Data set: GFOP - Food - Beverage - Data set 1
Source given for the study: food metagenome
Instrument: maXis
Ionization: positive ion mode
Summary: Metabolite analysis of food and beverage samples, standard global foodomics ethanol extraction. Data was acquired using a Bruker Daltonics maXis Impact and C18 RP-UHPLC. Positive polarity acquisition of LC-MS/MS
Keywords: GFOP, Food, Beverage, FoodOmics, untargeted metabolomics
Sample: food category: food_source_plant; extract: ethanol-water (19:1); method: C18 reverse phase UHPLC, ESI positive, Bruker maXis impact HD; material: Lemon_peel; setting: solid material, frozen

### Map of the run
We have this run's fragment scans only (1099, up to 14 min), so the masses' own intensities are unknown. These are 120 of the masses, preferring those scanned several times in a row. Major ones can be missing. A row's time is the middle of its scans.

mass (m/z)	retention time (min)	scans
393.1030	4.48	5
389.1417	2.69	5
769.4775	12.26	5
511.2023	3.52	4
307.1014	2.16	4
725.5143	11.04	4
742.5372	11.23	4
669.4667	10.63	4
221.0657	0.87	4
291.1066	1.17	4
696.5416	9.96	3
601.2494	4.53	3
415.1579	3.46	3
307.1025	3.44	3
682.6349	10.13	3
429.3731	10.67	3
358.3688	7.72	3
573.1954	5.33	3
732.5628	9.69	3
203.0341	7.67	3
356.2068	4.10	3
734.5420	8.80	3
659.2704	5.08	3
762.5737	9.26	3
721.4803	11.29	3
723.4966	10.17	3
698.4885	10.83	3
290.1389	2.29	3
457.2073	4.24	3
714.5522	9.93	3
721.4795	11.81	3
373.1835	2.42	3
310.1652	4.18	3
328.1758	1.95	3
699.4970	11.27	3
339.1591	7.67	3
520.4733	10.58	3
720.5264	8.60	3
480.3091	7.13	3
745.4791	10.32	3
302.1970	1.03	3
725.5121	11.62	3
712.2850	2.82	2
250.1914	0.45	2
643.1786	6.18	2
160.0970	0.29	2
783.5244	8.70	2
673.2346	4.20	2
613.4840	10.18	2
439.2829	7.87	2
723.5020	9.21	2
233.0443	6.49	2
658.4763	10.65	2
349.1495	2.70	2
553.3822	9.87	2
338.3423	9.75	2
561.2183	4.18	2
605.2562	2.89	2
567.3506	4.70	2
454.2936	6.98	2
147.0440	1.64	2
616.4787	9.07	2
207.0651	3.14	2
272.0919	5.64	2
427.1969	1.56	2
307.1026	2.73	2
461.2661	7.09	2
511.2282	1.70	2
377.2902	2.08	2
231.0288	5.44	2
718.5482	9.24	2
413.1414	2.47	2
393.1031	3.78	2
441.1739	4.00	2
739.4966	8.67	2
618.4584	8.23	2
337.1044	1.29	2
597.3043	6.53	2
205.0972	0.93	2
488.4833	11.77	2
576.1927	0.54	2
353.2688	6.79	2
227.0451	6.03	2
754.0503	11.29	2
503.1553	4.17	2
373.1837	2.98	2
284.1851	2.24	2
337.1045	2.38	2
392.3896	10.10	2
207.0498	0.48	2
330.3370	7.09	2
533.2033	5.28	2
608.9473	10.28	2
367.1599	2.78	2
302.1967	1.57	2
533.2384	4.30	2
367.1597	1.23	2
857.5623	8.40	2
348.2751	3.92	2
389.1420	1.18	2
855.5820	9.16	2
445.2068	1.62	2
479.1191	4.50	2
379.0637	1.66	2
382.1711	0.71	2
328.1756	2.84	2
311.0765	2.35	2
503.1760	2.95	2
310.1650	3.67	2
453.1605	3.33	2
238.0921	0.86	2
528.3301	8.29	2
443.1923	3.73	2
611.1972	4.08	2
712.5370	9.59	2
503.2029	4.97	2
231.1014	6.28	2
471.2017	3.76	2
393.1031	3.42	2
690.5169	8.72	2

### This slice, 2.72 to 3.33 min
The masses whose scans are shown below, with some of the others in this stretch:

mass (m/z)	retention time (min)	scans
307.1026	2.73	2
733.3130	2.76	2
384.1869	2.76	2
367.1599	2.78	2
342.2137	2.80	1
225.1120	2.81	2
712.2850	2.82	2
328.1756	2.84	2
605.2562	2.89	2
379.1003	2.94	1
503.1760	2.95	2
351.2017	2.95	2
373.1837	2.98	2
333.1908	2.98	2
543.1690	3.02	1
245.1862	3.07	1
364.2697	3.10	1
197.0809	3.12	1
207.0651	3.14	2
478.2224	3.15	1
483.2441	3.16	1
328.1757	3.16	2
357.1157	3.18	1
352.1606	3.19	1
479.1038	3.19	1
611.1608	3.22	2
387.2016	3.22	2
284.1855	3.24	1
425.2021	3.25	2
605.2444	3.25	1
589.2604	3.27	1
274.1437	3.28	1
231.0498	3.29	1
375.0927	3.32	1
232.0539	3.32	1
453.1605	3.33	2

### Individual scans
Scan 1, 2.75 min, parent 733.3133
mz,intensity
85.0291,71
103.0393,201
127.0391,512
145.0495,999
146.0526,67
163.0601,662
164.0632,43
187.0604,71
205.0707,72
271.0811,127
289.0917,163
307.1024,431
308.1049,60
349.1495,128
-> Ion formula probably C30H53O20+. Estimated probability 0.76.
Annotated peaks: 85.0291: C4H5O2+; 103.0393: C4H7O3+; 127.0391: C6H7O3+; 145.0495: C6H9O4+; 163.0601: C6H11O5+; 187.0604: C8H11O5+; 205.0707: C8H13O6+; 271.0811: C12H15O7+; 289.0917: C12H17O8+; 307.1024: C12H19O9+; 349.1495: C15H25O9+

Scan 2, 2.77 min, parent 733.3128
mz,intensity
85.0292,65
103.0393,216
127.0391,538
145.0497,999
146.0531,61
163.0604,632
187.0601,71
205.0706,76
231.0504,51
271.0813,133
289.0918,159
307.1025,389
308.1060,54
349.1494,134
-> Ion formula probably C30H53O20+. Estimated probability 0.76.
Annotated peaks: 85.0292: C4H5O2+; 103.0393: C4H7O3+; 127.0391: C6H7O3+; 145.0497: C6H9O4+; 163.0604: C6H11O5+; 187.0601: C8H11O5+; 205.0706: C8H13O6+; 231.0504: C9H11O7+; 271.0813: C12H15O7+; 289.0918: C12H17O8+; 307.1025: C12H19O9+; 349.1494: C15H25O9+

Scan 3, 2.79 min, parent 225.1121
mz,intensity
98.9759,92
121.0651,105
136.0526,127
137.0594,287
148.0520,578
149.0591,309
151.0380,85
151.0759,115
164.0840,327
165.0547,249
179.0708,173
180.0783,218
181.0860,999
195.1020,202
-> Ion C12H17O4+, likely [M+H]+ of C12H16O4; structure open. Estimated probability 0.72.
Annotated peaks: 121.0651: C8H9O+; 136.0526: C8H8O2+•; 137.0594: C8H9O2+ loss of C4H8O2; 148.0520: C9H8O2+•; 149.0591: C9H9O2+ loss of C3H8O2; 151.0759: C9H11O2+ loss of C3H6O2; 164.0840: C10H12O2+•; 165.0547: C9H9O3+ loss of C3H8O; 179.0708: C10H11O3+ loss of C2H6O; 180.0783: C10H12O3+•; 181.0860: C10H13O3+ loss of C2H4O; 195.1020: C11H15O3+ loss of CH2O

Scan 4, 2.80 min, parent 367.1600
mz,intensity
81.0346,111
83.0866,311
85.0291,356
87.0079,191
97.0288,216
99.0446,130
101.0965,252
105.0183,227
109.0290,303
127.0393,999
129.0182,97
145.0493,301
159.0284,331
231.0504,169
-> Ion C15H27O10+, likely [M+H]+ of C15H26O10; structure open. Estimated probability 0.99.
Annotated peaks: 83.0866: C6H11+; 85.0291: C4H5O2+; 87.0079: C3H3O3+; 97.0288: C5H5O2+; 99.0446: C5H7O2+; 101.0965: C6H13O+; 105.0183: C3H5O4+; 109.0290: C6H5O2+; 127.0393: C6H7O3+; 129.0182: C5H5O4+; 145.0493: C6H9O4+; 159.0284: C6H7O5+

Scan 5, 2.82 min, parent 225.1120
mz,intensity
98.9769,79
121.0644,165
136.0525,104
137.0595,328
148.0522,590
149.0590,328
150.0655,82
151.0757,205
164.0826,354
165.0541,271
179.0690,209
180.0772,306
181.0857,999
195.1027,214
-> Ion formula C12H17O4+; adduct and structure open. Estimated probability 1.00.
Annotated peaks: 121.0644: C8H9O+; 136.0525: C8H8O2+•; 137.0595: C8H9O2+ loss of C4H8O2; 148.0522: C9H8O2+•; 149.0590: C9H9O2+ loss of C3H8O2; 151.0757: C9H11O2+ loss of C3H6O2; 164.0826: C10H12O2+•; 165.0541: C9H9O3+ loss of C3H8O; 181.0857: C10H13O3+ loss of C2H4O; 195.1027: C11H15O3+ loss of CH2O

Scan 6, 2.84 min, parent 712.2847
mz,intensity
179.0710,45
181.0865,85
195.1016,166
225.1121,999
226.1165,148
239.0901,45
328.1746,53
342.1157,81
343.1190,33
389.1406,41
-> Tentative formulas, best first: C37H43N3NaO10+ 0.11.

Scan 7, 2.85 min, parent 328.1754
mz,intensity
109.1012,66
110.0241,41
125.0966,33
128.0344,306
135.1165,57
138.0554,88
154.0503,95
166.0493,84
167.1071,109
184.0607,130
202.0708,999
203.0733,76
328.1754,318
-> Ion C16H26NO6+, likely [M+H]+ of C16H25NO6; structure open. Estimated probability 0.79.
Annotated peaks: 109.1012: C8H13+; 110.0241: C5H4NO2+; 128.0344: C5H6NO3+; 135.1165: C10H15+; 138.0554: C7H8NO2+; 154.0503: C7H8NO3+; 166.0493: C8H8NO3+; 167.1071: C10H15O2+; 184.0607: C8H10NO4+; 202.0708: C8H12NO5+; 328.1754: C16H26NO6+ (precursor)

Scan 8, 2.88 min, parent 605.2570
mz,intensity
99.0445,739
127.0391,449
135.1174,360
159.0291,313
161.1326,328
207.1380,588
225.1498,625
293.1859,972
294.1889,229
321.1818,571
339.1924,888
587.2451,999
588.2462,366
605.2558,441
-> Losses from the precursor: H2O to 587.2451. By mass alone: 161.1326 C12H17+, 159.0291 C6H7O5+, 135.1174 C10H15+, 127.0391 C6H7O3+, 99.0445 C5H7O2+.

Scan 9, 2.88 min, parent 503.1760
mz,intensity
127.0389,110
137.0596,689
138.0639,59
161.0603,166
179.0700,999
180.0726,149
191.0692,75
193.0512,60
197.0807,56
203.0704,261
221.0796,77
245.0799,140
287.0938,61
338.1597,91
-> Ion formula probably C22H31O13+. Estimated probability 0.68.
Annotated peaks: 127.0389: C6H7O3+; 137.0596: C8H9O2+; 161.0603: C10H9O2+; 179.0700: C10H11O3+; 197.0807: C10H13O4+; 203.0704: C12H11O3+

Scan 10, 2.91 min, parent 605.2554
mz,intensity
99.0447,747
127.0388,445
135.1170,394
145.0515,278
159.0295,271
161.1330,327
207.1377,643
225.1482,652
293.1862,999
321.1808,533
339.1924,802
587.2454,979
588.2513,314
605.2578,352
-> Losses from the precursor: H2O to 587.2454. By mass alone: 161.1330 C12H17+, 135.1170 C10H15+, 127.0388 C6H7O3+, 99.0447 C5H7O2+.

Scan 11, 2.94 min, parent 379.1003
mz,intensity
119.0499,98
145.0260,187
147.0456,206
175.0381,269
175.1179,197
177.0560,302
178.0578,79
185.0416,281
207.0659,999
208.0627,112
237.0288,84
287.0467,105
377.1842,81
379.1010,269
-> [M+Na]+ of C16H20O9; probably Feruloyl Hexoside, COc1cc(C=CC(=O)OC2OC(CO)C(O)C(O)C2O)ccc1O or a near isomer. A better scan would help confirm this. Estimated probability 0.78.
Ranked candidates for C16H20O9 [M+Na]+: Feruloyl Hexoside, COc1cc(C=CC(=O)OC2OC(CO)C(O)C(O)C2O)ccc1O (0.48); COc1cc(C=CC(=O)O)ccc1OC1OC(CO)C(O)C(O)C1O (0.04); COc1cc(C=CC(=O)OC(C=O)C(O)C(O)C(O)CO)ccc1O (0.04); not listed (0.44)
Annotated peaks: 119.0499: C8H7O+; 145.0260: C7H6NaO2+; 185.0416: C6H10NaO5+; 207.0659: C11H11O4+; 379.1010: C16H20NaO9+ (precursor)

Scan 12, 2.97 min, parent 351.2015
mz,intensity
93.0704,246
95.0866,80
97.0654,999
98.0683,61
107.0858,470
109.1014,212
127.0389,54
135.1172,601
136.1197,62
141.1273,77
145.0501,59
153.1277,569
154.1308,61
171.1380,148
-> Ion C16H31O8+, likely [M+H]+ of C16H30O8; structure open. Estimated probability 0.73.
Annotated peaks: 93.0704: C7H9+; 97.0654: C6H9O+; 107.0858: C8H11+; 109.1014: C8H13+; 127.0389: C6H7O3+; 135.1172: C10H15+; 141.1273: C9H17O+; 145.0501: C6H9O4+; 153.1277: C10H17O+; 171.1380: C10H19O2+

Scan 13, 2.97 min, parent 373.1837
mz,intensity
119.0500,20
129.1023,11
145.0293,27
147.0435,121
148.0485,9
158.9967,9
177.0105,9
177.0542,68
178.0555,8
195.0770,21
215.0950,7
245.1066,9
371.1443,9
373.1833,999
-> Comes out with scan 12, and the two masses fit one molecule, C16H30O8, as [M+H]+ there and [M+Na]+ here. So this ion is probably C16H30NaO8+.
Annotated peaks: 119.0500: C8H7O+; 145.0293: C9H5O2+; 147.0435: C9H7O2+; 177.0542: C10H9O3+; 373.1833: C16H30NaO8+ (precursor)

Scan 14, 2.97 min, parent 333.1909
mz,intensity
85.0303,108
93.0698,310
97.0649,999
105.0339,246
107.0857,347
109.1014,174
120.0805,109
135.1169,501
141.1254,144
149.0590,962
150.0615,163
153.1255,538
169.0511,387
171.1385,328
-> Losses from the precursor: C6H10O5 to 171.1385. By mass alone: 171.1385 C10H19O2+, 135.1169 C10H15+, 120.0805 C8H10N+, 109.1014 C8H13+, 107.0857 C8H11+, 97.0649 C6H9O+, 93.0698 C7H9+.

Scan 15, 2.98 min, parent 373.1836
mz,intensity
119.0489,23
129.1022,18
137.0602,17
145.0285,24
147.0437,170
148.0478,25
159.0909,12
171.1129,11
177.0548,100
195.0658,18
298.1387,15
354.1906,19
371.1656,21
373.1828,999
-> Comes out with scan 12, and together they fit one molecule, C16H30O8, as [M+H]+ there and [M+Na]+ here. Without that clue: By mass alone: 171.1129 C8H15N2O2+, 137.0602 C8H9O2+, 129.1022 C6H13N2O+.

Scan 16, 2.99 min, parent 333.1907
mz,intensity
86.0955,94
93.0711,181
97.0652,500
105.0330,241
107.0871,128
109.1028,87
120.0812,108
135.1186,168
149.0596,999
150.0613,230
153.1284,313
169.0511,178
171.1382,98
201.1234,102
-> By mass alone: 171.1382 C10H19O2+, 120.0812 C8H10N+, 97.0652 C6H9O+.

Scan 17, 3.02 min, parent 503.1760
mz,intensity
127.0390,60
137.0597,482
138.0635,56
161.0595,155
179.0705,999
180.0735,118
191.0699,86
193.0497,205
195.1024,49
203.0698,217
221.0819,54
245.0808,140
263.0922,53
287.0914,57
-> Ion formula probably C22H31O13+. Estimated probability 0.68.
Annotated peaks: 127.0390: C6H7O3+; 137.0597: C8H9O2+; 161.0595: C10H9O2+; 179.0705: C10H11O3+; 191.0699: C11H11O3+; 193.0497: C10H9O4+; 195.1024: C11H15O3+; 203.0698: C12H11O3+; 221.0819: C12H13O4+; 245.0808: C14H13O4+; 263.0922: C14H15O5+

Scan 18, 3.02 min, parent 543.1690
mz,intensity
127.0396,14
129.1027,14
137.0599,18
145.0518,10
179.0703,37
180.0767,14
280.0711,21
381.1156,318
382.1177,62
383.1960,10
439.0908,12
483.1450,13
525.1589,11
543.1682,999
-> Ion C22H32NaO14+, likely [M+Na]+ of C22H32O14; structure open. Estimated probability 0.99.
Annotated peaks: 127.0396: C6H7O3+; 137.0599: C8H9O2+; 179.0703: C10H11O3+; 381.1156: C16H22NaO9+; 543.1682: C22H32NaO14+ (precursor)

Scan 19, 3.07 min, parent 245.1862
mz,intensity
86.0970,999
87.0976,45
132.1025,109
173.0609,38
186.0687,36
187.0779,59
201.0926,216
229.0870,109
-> Ion C12H25N2O3+, likely [M+H]+ of C12H24N2O3; structure open. A better scan would help confirm this. Estimated probability 0.88.
Annotated peaks: 86.0970: C5H12N+; 132.1025: C6H14NO2+

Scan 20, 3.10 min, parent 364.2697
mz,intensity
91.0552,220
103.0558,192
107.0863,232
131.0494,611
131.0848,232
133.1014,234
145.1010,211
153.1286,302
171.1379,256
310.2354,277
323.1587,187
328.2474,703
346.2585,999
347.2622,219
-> Ion C18H38NO6+, likely [M+H]+ of C18H37NO6; structure open. Estimated probability 0.79.
Ranked candidates for C18H37NO6 [M+H]+: OCCCC(O)CCCCCCCCC(O)C1NC(CO)C(O)C1O (0.33); N-dodecyl-2,3,4,5,6-pentahydroxyhexanamide, CCCCCCCCCCCCNC(=O)C(O)C(O)C(O)C(O)CO (0.20); OCCCC(O)C(O)CCCCCCCCC1NC(CO)C(O)C1O (0.11); not listed (0.36)
Annotated peaks: 91.0552: C7H7+; 107.0863: C8H11+; 131.0494: C9H7O+; 131.0848: C10H11+; 133.1014: C10H13+; 145.1010: C11H13+; 171.1379: C10H19O2+; 328.2474: C18H34NO4+ loss of 2 H2O; 346.2585: C18H36NO5+ loss of H2O

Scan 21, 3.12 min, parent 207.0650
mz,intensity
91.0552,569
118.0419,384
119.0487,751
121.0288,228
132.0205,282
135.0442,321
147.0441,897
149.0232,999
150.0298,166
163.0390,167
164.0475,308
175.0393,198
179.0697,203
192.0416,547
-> Ion formula C11H11O4+; adduct and structure open. Estimated probability 1.00.
Annotated peaks: 91.0552: C7H7+; 118.0419: C8H6O+•; 119.0487: C8H7O+ loss of C3H4O3; 121.0288: C7H5O2+ loss of C4H6O2; 135.0442: C8H7O2+ loss of C3H4O2; 147.0441: C9H7O2+ loss of C2H4O2; 149.0232: C8H5O3+ loss of C3H6O; 163.0390: C9H7O3+ loss of C2H4O; 164.0475: C9H8O3+•; 175.0393: C10H7O3+ loss of CH4O; 179.0697: C10H11O3+ loss of CO; 192.0416: C10H8O4+•

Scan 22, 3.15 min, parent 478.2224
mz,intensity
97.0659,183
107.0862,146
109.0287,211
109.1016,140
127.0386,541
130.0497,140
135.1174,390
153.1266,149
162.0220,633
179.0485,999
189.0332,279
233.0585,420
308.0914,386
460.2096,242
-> Ion C20H36N3O8S+, likely [M+H]+ of C20H35N3O8S; structure open. Estimated probability 0.79.
Ranked candidates for C20H35N3O8S [M+H]+: CCCCCCC(O)C(CC=O)SCC(NC(=O)CCC(N)C(=O)O)C(=O)NCC(=O)O (0.17); not listed (0.83)
Annotated peaks: 97.0659: C6H9O+; 107.0862: C8H11+; 109.0287: C6H5O2+; 109.1016: C8H13+; 127.0386: C6H7O3+; 130.0497: C5H8NO3+; 135.1174: C10H15+; 162.0220: C5H8NO3S+; 308.0914: C10H18N3O6S+

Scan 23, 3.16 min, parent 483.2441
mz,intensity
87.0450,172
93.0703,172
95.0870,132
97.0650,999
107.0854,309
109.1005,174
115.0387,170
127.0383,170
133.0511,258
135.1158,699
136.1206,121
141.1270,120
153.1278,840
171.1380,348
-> Ion C21H39O12+, likely [M+H]+ of C21H38O12; structure open. Estimated probability 0.79.
Annotated peaks: 87.0450: C4H7O2+; 93.0703: C7H9+; 97.0650: C6H9O+; 107.0854: C8H11+; 109.1005: C8H13+; 115.0387: C5H7O3+; 127.0383: C6H7O3+; 141.1270: C9H17O+; 153.1278: C10H17O+; 171.1380: C10H19O2+

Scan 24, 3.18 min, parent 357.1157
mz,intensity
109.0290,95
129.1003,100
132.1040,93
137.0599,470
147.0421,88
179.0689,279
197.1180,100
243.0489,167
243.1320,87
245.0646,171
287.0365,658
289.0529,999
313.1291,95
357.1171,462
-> Losses from the precursor: C5H8 to 289.0529. By mass alone: 109.0290 C6H5O2+.

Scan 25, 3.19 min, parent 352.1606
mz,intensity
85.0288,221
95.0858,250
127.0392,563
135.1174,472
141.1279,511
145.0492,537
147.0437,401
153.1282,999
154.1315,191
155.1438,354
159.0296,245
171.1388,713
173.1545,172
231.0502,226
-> Ion formula probably C14H26NO9+. Estimated probability 0.53.
Ranked candidates for C14H25NO9 [M+H]+: COC1OC(COC(=O)CNC(=O)OC(C)(C)C)C(O)C(O)C1O (0.19); not listed (0.81)
Annotated peaks: 85.0288: C4H5O2+; 95.0858: C7H11+; 127.0392: C6H7O3+; 135.1174: C10H15+; 141.1279: C9H17O+; 145.0492: C6H9O4+; 147.0437: C9H7O2+; 153.1282: C10H17O+; 155.1438: C10H19O+; 159.0296: C6H7O5+; 171.1388: C10H19O2+; 173.1545: C10H21O2+

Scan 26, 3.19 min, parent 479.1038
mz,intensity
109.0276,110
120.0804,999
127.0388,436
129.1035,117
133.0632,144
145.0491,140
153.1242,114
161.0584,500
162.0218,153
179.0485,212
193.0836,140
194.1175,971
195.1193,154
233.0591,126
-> By mass alone: 127.0388 C6H7O3+, 120.0804 C8H10N+. Possible markers: 120.0804 (phenylalanine immonium).

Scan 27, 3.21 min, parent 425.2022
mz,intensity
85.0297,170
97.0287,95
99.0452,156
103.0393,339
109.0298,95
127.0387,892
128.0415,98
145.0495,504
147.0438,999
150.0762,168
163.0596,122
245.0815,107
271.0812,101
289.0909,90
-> Ion C18H33O11+, likely [M+H]+ of C18H32O11; structure open. Estimated probability 0.87.
Annotated peaks: 97.0287: C5H5O2+; 103.0393: C4H7O3+; 127.0387: C6H7O3+; 145.0495: C6H9O4+; 147.0438: C9H7O2+; 163.0596: C6H11O5+

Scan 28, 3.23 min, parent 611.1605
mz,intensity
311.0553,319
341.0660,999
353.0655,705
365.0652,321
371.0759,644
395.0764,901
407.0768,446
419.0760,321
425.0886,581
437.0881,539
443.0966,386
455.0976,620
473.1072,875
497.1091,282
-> Ion formula C27H31O16+; adduct and structure open.

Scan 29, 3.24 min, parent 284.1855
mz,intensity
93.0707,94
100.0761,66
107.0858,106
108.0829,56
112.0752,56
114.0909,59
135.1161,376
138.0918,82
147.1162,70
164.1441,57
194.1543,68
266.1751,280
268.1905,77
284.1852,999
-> Ion formula C15H26NO4+; adduct and structure open. Estimated probability 0.97.
Annotated peaks: 93.0707: C7H9+; 100.0761: C5H10NO+; 107.0858: C8H11+; 112.0752: C6H10NO+; 114.0909: C6H12NO+; 135.1161: C10H15+; 138.0918: C8H12NO+; 147.1162: C11H15+; 164.1441: C11H18N+; 194.1543: C12H20NO+ loss of C3H6O3; 266.1751: C15H24NO3+ loss of H2O; 284.1852: C15H26NO4+ (precursor)

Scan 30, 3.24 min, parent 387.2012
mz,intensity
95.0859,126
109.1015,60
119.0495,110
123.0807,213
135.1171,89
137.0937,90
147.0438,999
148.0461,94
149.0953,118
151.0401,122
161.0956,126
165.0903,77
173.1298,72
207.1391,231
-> Ion C19H31O8+, likely [M+H]+ of C19H30O8; structure open. Estimated probability 0.76.
Ranked candidates for C19H30O8 [M+H]+: Macarangioside D, CC(C=CC1C(CO)=CC(=O)CC1(C)C)OC1OC(CO)C(O)C(O)C1O (0.18); CC1=CC(=O)CC(C)(C)C1C=CC(CO)OC1OC(CO)C(O)C(O)C1O (0.06); Apocynoside I, CC(O)C=CC1C(COC2OC(CO)C(O)C(O)C2O)=CC(=O)CC1(C)C (0.04); CC1=C(C=CC(C)OC2OC(CO)C(O)C(O)C2O)C(C)(C)C(O)C(=O)C1 (0.04); not listed (0.68)
Annotated peaks: 95.0859: C7H11+; 109.1015: C8H13+; 119.0495: C8H7O+; 123.0807: C8H11O+; 135.1171: C10H15+; 147.0438: C9H7O2+; 149.0953: C10H13O+; 151.0401: C8H7O3+; 161.0956: C11H13O+; 165.0903: C10H13O2+; 207.1391: C13H19O2+

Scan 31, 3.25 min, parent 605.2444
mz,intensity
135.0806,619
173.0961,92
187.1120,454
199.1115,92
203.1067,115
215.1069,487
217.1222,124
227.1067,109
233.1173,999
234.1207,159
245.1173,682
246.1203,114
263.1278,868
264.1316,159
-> Ion formula C27H41O15+; adduct and structure open. Estimated probability 1.00. Likely class: Prenol lipids.
Annotated peaks: 135.0806: C9H11O+; 173.0961: C12H13O+; 187.1120: C13H15O+; 199.1115: C14H15O+; 203.1067: C13H15O2+; 215.1069: C14H15O2+; 217.1222: C14H17O2+; 227.1067: C15H15O2+; 233.1173: C14H17O3+; 245.1173: C15H17O3+; 263.1278: C15H19O4+

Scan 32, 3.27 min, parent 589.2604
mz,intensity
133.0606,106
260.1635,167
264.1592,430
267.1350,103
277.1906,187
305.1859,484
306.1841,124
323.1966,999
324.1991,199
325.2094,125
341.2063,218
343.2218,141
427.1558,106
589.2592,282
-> No annotation.

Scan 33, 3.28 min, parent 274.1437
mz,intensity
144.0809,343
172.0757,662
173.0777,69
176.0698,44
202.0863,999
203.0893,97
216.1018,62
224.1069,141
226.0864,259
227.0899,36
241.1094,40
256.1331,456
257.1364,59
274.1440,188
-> Ion C16H20NO3+, likely [M+H]+ of C16H19NO3; structure open. Estimated probability 0.93.
Ranked candidates: COc1c(CC2OC2(C)C)c(=O)n(C)c2ccccc12 as [M+H]+ (0.14); Edulinine, COc1c(CC(O)C(C)(C)O)c(=O)n(C)c2ccccc12 as [M+H-H2O]+ (0.11); Orijanone, COc1c(CC(=O)C(C)C)c(=O)n(C)c2ccccc12 as [M+H]+ (0.11); COc1c2c(nc3c(C)cccc13)OC(C(C)(C)O)C2 as [M+H]+ (in silico) (0.06); not listed (0.58)
Annotated peaks: 144.0809: C10H10N+; 172.0757: C11H10NO+; 202.0863: C12H12NO2+ loss of C4H8O; 216.1018: C13H14NO2+ loss of C3H6O; 224.1069: C15H14NO+; 226.0864: C14H12NO2+; 256.1331: C16H18NO2+ loss of H2O; 274.1440: C16H20NO3+ (precursor)

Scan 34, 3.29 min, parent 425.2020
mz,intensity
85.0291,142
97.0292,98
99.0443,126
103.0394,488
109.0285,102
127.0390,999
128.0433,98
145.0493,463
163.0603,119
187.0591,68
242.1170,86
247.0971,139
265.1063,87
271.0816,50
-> Ion C18H33O11+, likely [M+H]+ of C18H32O11; structure open. Estimated probability 0.92.
Annotated peaks: 85.0291: C4H5O2+; 97.0292: C5H5O2+; 99.0443: C5H7O2+; 103.0394: C4H7O3+; 109.0285: C6H5O2+; 127.0390: C6H7O3+; 145.0493: C6H9O4+; 163.0603: C6H11O5+

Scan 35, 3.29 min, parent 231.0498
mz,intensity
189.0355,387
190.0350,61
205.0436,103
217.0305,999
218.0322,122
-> Ion formula probably C9H11O7+. A better scan would help confirm this. Much of the strong signal is not assigned to this ion.

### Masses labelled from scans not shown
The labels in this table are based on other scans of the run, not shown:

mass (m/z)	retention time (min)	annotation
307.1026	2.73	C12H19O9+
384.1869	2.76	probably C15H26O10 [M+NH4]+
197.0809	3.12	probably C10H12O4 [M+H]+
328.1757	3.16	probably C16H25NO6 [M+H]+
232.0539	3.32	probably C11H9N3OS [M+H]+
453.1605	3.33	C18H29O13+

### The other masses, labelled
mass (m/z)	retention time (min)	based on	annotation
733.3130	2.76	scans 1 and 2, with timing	probably [2M+H]+ of the molecule that gives 367.1599 (C15H26O10)
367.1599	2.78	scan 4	probably C15H26O10 [M+H]+
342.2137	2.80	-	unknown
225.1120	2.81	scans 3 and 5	probably C12H16O4 [M+H]+
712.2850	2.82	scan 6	unknown
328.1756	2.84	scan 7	probably C16H25NO6 [M+H]+
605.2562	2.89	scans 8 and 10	unknown
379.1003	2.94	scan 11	likely Feruloyl Hexoside or an isomer, C16H20O9 [M+Na]+
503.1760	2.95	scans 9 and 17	tentatively C22H31O13+
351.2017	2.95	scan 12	probably C16H30O8 [M+H]+
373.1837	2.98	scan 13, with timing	probably [M+Na]+ of the molecule that gives 351.2017 (C16H30O8)
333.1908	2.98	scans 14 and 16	unknown
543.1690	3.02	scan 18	probably C22H32O14 [M+Na]+
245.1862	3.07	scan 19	probably C12H24N2O3 [M+H]+
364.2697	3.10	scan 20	probably C18H37NO6 [M+H]+
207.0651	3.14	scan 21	C11H11O4+
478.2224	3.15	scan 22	probably C20H35N3O8S [M+H]+
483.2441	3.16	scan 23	probably C21H38O12 [M+H]+
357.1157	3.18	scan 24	unknown
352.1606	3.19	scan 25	tentatively C14H26NO9+
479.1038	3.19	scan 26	unknown
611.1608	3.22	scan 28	probably C27H31O16+
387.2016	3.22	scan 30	probably C19H30O8 [M+H]+
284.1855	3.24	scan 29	C15H26NO4+
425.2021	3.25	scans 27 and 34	probably C18H32O11 [M+H]+
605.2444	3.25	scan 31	C27H41O15+
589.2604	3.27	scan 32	unknown
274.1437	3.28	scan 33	probably C16H19NO3 [M+H]+
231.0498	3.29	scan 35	tentatively C9H11O7+ (the spectrum may be mixed)
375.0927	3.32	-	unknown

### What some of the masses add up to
- At 2.78 min, 2 masses probably come from one molecule, C15H26O10: 367.1599 [M+H]+ and 733.3130 [2M+H]+.
- At 2.95 min, 2 masses probably come from one molecule, C16H30O8: 351.2017 [M+H]+ and 373.1837 [M+Na]+.